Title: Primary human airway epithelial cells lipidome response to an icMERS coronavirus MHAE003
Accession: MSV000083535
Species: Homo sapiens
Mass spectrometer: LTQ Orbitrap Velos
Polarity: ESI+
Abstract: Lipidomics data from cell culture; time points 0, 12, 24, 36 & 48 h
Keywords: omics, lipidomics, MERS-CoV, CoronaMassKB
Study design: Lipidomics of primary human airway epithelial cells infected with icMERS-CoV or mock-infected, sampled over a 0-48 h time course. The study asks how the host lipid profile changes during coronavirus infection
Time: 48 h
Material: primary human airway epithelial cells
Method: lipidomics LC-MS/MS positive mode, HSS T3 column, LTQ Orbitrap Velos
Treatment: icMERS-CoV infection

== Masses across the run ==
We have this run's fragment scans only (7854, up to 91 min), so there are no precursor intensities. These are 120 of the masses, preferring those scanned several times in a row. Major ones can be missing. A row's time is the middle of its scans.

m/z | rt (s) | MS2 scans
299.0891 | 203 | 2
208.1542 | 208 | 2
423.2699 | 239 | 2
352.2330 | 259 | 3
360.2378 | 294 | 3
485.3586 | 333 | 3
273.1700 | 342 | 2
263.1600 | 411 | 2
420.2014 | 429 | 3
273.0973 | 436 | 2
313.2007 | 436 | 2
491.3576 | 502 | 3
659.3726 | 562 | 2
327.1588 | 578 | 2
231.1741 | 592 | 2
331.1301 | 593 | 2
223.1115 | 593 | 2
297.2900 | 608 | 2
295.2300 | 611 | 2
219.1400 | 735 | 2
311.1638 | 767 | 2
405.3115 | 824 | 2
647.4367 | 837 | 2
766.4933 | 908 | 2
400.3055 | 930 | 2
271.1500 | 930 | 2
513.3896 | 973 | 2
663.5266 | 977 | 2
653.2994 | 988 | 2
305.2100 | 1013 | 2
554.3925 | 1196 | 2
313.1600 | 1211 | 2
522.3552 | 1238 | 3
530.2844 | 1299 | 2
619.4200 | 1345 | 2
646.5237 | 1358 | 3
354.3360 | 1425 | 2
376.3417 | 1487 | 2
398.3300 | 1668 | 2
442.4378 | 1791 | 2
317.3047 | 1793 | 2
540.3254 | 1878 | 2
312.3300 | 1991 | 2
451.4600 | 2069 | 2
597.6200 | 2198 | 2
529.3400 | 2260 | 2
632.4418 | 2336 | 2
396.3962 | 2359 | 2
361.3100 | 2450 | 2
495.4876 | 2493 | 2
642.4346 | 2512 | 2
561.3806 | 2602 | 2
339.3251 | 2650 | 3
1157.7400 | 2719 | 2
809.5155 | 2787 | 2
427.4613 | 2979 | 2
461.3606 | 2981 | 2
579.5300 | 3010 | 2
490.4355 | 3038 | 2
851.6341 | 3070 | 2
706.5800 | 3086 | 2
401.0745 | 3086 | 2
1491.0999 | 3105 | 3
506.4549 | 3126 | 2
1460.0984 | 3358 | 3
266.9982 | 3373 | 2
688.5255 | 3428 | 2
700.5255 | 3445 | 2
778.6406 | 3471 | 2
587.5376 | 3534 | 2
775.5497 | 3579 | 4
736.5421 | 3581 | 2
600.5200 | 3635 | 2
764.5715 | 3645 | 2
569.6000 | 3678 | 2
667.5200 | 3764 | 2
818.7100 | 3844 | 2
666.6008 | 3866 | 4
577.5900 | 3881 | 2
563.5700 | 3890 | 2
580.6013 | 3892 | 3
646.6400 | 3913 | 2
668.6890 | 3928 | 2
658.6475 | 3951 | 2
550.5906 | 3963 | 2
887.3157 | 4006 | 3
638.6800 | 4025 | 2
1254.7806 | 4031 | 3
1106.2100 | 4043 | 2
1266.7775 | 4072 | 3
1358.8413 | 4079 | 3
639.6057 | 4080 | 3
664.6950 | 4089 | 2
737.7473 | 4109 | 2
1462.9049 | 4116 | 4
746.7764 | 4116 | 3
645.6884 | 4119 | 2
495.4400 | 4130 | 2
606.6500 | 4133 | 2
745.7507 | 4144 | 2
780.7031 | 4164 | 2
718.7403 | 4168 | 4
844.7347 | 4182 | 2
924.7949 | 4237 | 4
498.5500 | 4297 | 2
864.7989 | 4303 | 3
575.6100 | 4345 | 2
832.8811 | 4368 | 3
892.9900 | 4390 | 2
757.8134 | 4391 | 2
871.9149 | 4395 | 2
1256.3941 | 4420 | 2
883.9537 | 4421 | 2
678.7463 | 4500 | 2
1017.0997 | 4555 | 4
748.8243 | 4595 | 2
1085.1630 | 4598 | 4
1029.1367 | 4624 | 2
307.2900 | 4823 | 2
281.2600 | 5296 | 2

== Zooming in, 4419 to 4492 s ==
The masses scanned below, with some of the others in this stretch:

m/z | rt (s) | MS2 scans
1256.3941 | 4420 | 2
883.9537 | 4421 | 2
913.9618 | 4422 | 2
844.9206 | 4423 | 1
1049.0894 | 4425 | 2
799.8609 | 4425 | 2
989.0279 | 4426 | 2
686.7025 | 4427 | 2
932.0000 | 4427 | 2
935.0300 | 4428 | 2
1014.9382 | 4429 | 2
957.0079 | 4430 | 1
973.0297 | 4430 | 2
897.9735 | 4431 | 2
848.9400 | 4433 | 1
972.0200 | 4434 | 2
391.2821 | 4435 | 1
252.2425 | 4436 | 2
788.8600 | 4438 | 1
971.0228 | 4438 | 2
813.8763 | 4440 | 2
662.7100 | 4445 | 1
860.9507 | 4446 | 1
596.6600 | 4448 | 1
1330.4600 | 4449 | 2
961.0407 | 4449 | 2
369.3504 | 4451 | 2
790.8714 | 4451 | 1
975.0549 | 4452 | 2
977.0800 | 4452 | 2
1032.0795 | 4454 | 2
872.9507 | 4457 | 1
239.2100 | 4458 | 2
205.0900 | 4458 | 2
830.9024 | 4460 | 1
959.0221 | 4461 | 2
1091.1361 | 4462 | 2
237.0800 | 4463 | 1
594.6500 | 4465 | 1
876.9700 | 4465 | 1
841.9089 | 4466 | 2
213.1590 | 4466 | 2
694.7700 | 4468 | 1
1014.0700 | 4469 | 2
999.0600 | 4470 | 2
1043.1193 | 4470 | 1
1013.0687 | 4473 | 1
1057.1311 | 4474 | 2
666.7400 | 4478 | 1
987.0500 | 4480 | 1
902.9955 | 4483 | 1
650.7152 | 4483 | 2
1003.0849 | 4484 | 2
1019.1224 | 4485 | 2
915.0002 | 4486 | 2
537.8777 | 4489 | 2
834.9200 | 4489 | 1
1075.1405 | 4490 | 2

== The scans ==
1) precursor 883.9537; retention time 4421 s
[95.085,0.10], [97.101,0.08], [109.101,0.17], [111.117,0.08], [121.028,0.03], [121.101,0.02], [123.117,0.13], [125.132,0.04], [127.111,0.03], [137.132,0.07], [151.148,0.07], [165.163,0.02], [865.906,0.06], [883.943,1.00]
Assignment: Small ions: 151.148 C11H19+, 137.132 C10H17+, 125.132 C9H17+, 123.117 C9H15+, 121.101 C9H13+, 111.117 C8H15+, 109.101 C8H13+, 97.101 C7H13+, 95.085 C7H11+.

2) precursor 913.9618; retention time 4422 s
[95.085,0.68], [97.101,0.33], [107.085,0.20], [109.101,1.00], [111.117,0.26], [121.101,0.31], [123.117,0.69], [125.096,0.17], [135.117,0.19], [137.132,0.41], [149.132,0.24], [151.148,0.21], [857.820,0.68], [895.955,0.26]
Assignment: Precursor loses H2O to 895.955. Small ions: 151.148 C11H19+, 149.132 C11H17+, 137.132 C10H17+, 135.117 C10H15+, 123.117 C9H15+, 121.101 C9H13+, 111.117 C8H15+, 109.101 C8H13+, 107.085 C8H11+, 97.101 C7H13+, 95.085 C7H11+.

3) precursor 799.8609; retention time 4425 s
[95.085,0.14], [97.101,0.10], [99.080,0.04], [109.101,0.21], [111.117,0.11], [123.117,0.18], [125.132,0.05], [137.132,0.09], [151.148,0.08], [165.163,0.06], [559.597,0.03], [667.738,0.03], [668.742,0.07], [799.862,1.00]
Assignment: Small ions: 165.163 C12H21+, 151.148 C11H19+, 137.132 C10H17+, 125.132 C9H17+, 123.117 C9H15+, 111.117 C8H15+, 109.101 C8H13+, 97.101 C7H13+, 95.085 C7H11+.

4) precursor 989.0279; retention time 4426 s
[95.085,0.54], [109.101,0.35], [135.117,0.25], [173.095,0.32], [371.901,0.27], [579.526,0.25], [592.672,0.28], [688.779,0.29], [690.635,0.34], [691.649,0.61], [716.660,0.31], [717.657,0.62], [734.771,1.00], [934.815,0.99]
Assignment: Small ions: 135.117 C10H15+, 109.101 C8H13+, 95.085 C7H11+.

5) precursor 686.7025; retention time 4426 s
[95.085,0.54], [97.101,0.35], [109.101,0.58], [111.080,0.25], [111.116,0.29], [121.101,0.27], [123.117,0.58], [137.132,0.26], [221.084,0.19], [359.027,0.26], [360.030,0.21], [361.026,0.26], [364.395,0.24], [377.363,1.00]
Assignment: Small ions: 137.132 C10H17+, 123.117 C9H15+, 121.101 C9H13+, 111.116 C8H15+, 109.101 C8H13+, 97.101 C7H13+, 95.085 C7H11+.

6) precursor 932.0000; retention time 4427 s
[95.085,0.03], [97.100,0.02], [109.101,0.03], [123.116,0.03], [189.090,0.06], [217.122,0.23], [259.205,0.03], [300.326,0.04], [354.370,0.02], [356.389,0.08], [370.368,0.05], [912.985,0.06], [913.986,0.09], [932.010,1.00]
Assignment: Small ions: 123.116 C9H15+, 109.101 C8H13+, 97.100 C7H13+, 95.085 C7H11+.

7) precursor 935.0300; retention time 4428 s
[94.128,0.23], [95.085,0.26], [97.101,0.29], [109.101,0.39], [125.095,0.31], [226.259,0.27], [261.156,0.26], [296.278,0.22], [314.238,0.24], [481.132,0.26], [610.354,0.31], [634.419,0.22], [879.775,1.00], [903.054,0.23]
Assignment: Small ions: 109.101 C8H13+, 97.101 C7H13+, 95.085 C7H11+.

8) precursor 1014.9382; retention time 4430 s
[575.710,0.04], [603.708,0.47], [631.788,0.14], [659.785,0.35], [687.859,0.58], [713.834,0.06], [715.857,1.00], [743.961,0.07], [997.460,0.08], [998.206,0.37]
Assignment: Best ion formula, uncertain: C65H124NO6+.

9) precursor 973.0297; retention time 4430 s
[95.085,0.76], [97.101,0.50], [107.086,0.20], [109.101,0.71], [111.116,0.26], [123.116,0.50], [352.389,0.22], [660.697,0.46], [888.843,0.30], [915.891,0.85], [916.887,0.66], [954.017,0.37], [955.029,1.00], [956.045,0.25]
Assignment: Small ions: 123.116 C9H15+, 111.116 C8H15+, 109.101 C8H13+, 107.086 C8H11+, 97.101 C7H13+, 95.085 C7H11+.

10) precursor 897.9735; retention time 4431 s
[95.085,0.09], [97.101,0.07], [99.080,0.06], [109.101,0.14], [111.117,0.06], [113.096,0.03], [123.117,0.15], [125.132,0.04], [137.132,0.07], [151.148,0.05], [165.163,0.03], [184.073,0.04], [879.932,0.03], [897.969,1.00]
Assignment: Small ions: 165.163 C12H21+, 151.148 C11H19+, 137.132 C10H17+, 125.132 C9H17+, 123.117 C9H15+, 111.117 C8H15+, 109.101 C8H13+, 97.101 C7H13+, 95.085 C7H11+.

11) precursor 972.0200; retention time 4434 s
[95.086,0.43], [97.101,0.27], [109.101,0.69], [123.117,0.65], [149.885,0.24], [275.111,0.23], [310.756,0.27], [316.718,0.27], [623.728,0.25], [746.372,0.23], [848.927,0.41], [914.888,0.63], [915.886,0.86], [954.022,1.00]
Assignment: Small ions: 123.117 C9H15+, 109.101 C8H13+, 97.101 C7H13+, 95.086 C7H11+.

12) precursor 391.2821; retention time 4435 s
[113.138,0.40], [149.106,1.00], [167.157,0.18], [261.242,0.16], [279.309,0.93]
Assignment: Best ion formula, uncertain: C24H39O4+. This scan alone may not settle the call. Some main peaks are unassigned, so the spectrum may be mixed.

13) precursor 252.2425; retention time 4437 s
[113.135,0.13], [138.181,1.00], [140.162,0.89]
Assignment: Composition C15H30N3+; not identified further. This scan alone may not settle the call. Some main peaks are unassigned, so the spectrum may be mixed.

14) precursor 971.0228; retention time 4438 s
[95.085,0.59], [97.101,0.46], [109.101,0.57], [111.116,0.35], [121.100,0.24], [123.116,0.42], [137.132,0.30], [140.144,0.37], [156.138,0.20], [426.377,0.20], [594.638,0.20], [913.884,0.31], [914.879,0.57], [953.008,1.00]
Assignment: Small ions: 156.138 C9H18NO+, 140.144 C9H18N+, 137.132 C10H17+, 123.116 C9H15+, 111.116 C8H15+, 109.101 C8H13+, 97.101 C7H13+, 95.085 C7H11+.

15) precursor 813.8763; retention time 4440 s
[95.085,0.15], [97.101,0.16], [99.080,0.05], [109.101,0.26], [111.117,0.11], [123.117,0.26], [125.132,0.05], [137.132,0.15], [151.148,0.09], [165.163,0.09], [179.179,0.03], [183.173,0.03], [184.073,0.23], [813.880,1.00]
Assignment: Small ions: 165.163 C12H21+, 151.148 C11H19+, 137.132 C10H17+, 125.132 C9H17+, 123.117 C9H15+, 111.117 C8H15+, 109.101 C8H13+, 97.101 C7H13+, 95.085 C7H11+.

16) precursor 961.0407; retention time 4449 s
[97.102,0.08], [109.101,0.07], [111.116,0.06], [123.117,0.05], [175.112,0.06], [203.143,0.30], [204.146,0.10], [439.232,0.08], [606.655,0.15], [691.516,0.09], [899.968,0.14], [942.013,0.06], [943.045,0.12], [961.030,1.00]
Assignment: Small ions: 123.117 C9H15+, 111.116 C8H15+, 109.101 C8H13+, 97.102 C7H13+.

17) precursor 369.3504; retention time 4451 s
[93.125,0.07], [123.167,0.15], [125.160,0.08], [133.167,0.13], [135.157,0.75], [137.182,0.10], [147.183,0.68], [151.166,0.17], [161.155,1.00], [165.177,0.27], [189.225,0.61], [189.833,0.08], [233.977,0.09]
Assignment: Composition C27H45+; not identified further. This scan alone may not settle the call. Some main peaks are unassigned, so the spectrum may be mixed.

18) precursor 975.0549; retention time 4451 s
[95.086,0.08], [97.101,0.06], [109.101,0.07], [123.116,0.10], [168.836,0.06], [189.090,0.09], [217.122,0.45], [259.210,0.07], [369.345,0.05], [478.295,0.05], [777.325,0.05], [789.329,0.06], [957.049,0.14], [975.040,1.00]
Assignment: Precursor loses H2O to 957.049. Small ions: 123.116 C9H15+, 109.101 C8H13+, 97.101 C7H13+, 95.086 C7H11+.

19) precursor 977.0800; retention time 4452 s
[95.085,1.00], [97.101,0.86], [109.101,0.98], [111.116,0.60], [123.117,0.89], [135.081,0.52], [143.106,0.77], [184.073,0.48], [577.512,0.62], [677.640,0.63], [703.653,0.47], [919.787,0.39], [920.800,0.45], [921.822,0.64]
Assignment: Small ions: 135.081 C9H11O+, 123.117 C9H15+, 111.116 C8H15+, 109.101 C8H13+, 97.101 C7H13+, 95.085 C7H11+.

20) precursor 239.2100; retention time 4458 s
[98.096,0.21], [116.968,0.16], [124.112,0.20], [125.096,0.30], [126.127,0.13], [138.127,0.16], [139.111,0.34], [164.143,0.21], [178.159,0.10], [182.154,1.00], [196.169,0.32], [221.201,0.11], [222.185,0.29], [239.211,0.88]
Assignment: C14H27N2O+; most likely C14H26N2O as [M+H]+. No structure assigned.
Peaks: 98.096 C6H12N+; 124.112 C8H14N+; 125.096 C8H13O+; 126.127 C8H16N+; 138.127 C9H16N+; 139.111 C9H15O+; 164.143 C11H18N+ (loss of C3H9NO); 178.159 C12H20N+ (loss of C2H7NO); 182.154 C11H20NO+ (loss of C3H7N); 196.169 C12H22NO+ (loss of C2H5N); 221.201 C14H25N2+ (loss of H2O); 222.185 C14H24NO+ (loss of NH3); 239.211 precursor

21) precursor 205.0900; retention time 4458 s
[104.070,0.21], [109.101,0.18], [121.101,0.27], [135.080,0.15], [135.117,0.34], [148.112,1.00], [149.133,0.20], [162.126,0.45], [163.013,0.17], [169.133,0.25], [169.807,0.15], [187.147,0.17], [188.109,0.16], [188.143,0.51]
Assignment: Small ions: 109.101 C8H13+.

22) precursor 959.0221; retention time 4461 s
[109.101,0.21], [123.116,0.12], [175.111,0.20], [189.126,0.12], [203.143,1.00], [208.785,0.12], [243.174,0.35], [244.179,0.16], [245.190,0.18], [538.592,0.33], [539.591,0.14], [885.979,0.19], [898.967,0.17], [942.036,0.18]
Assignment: Small ions: 123.116 C9H15+, 109.101 C8H13+.

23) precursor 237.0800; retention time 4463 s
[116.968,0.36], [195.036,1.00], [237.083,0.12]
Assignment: Likely inorganic or metal-containing ion.

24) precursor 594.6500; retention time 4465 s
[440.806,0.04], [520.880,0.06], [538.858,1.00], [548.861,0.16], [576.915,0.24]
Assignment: Best ion formula, uncertain: C40H84NO+. This scan alone may not settle the call.

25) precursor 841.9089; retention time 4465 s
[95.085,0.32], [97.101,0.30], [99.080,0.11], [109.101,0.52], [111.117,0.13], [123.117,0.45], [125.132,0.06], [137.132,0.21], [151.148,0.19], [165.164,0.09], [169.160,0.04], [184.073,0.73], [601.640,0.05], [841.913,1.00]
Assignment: Small ions: 165.164 C12H21+, 151.148 C11H19+, 137.132 C10H17+, 125.132 C9H17+, 123.117 C9H15+, 111.117 C8H15+, 109.101 C8H13+, 97.101 C7H13+, 95.085 C7H11+.

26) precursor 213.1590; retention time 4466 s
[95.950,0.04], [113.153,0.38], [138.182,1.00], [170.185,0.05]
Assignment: Best ion formula, uncertain: C11H21N2O2+. Some main peaks are unassigned, so the spectrum may be mixed.

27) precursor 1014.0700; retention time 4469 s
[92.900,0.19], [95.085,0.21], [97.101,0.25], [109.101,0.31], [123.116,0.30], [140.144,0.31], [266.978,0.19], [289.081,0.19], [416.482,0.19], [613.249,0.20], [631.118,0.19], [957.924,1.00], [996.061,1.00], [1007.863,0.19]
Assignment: Precursor loses H2O to 996.061. Small ions: 140.144 C9H18N+, 123.116 C9H15+, 109.101 C8H13+, 97.101 C7H13+, 95.085 C7H11+.

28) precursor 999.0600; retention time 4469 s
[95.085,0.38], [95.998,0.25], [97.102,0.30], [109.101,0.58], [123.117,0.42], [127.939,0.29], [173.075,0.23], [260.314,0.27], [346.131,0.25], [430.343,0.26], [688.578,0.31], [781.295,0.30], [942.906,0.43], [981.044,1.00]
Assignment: Small ions: 123.117 C9H15+, 109.101 C8H13+, 97.102 C7H13+, 95.085 C7H11+.

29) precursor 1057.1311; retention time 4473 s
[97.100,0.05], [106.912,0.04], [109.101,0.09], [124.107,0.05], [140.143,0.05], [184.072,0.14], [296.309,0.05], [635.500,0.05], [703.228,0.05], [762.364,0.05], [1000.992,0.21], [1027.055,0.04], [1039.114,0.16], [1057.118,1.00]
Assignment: Small ions: 140.143 C9H18N+, 109.101 C8H13+.

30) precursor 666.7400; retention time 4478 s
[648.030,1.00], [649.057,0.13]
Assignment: Likely inorganic or metal-containing ion. This scan alone may not settle the call.

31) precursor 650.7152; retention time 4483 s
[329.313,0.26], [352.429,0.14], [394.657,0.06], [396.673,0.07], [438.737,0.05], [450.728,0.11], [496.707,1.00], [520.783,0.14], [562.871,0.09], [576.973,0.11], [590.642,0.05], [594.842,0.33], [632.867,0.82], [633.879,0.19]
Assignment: Composition C44H92NO+; not identified further. This scan alone may not settle the call.

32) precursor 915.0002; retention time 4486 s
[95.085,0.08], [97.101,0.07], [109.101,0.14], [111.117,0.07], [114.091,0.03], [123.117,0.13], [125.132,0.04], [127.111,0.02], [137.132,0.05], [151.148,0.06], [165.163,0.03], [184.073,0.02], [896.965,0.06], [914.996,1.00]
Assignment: Small ions: 165.163 C12H21+, 151.148 C11H19+, 137.132 C10H17+, 125.132 C9H17+, 123.117 C9H15+, 111.117 C8H15+, 109.101 C8H13+, 97.101 C7H13+, 95.085 C7H11+.

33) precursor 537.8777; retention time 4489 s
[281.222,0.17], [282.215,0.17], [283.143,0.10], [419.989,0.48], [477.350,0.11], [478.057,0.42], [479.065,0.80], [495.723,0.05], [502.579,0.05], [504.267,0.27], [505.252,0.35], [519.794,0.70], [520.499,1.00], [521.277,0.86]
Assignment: Likely inorganic or metal-containing ion. This scan alone may not settle the call.

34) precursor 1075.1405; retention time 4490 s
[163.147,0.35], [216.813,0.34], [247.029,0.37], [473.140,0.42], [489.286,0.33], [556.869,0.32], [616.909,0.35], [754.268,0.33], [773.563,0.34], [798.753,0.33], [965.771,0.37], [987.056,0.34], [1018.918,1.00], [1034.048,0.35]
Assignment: Small ions: 163.147 C12H19+.

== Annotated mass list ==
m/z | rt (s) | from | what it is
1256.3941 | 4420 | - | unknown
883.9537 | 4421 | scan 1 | unknown
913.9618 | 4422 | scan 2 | unknown
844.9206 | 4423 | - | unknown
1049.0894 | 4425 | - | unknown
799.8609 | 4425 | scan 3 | unknown
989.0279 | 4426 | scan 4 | unknown
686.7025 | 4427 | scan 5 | unknown
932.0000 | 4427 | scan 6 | unknown
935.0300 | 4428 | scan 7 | unknown
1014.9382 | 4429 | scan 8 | tentatively C65H124NO6+
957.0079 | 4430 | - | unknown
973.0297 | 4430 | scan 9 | unknown
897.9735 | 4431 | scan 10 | unknown
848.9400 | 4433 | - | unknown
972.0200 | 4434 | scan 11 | unknown
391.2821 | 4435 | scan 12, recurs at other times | tentatively C24H39O4+ (the spectrum may be mixed) (perhaps background, or a peak's tail)
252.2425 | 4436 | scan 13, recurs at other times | probably C15H30N3+ (the spectrum may be mixed) (perhaps background, or a peak's tail)
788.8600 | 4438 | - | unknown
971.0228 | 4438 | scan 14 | unknown
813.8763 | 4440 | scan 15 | unknown
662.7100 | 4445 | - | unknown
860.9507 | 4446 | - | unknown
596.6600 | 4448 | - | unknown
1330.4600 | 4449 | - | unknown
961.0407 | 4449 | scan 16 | unknown
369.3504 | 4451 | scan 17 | probably C27H45+ (the spectrum may be mixed)
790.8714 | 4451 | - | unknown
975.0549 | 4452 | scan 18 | unknown
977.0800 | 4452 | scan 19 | unknown
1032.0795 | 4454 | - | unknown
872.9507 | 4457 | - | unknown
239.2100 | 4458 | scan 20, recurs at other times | probably C14H26N2O [M+H]+ (perhaps background, or a peak's tail)
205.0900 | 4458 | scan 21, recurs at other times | unknown (perhaps background, or a peak's tail)
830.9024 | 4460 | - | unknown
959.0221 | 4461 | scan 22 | unknown
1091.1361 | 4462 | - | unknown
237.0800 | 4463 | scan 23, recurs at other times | probably an inorganic or metal-containing ion (perhaps background, or a peak's tail)
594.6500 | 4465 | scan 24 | tentatively C40H84NO+
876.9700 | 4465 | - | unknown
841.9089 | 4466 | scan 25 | unknown
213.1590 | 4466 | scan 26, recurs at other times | tentatively C11H21N2O2+ (the spectrum may be mixed) (perhaps background, or a peak's tail)
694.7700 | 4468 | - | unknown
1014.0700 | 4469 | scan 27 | unknown
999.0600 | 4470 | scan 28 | unknown
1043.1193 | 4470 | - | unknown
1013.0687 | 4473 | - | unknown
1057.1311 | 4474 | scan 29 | unknown
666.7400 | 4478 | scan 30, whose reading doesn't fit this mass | unknown
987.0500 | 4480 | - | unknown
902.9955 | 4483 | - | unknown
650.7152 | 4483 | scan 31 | probably C44H92NO+
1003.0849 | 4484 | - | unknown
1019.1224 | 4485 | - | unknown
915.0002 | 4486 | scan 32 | unknown
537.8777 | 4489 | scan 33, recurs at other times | probably an inorganic or metal-containing ion (perhaps background, or a peak's tail)
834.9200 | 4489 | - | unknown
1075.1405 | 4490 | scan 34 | unknown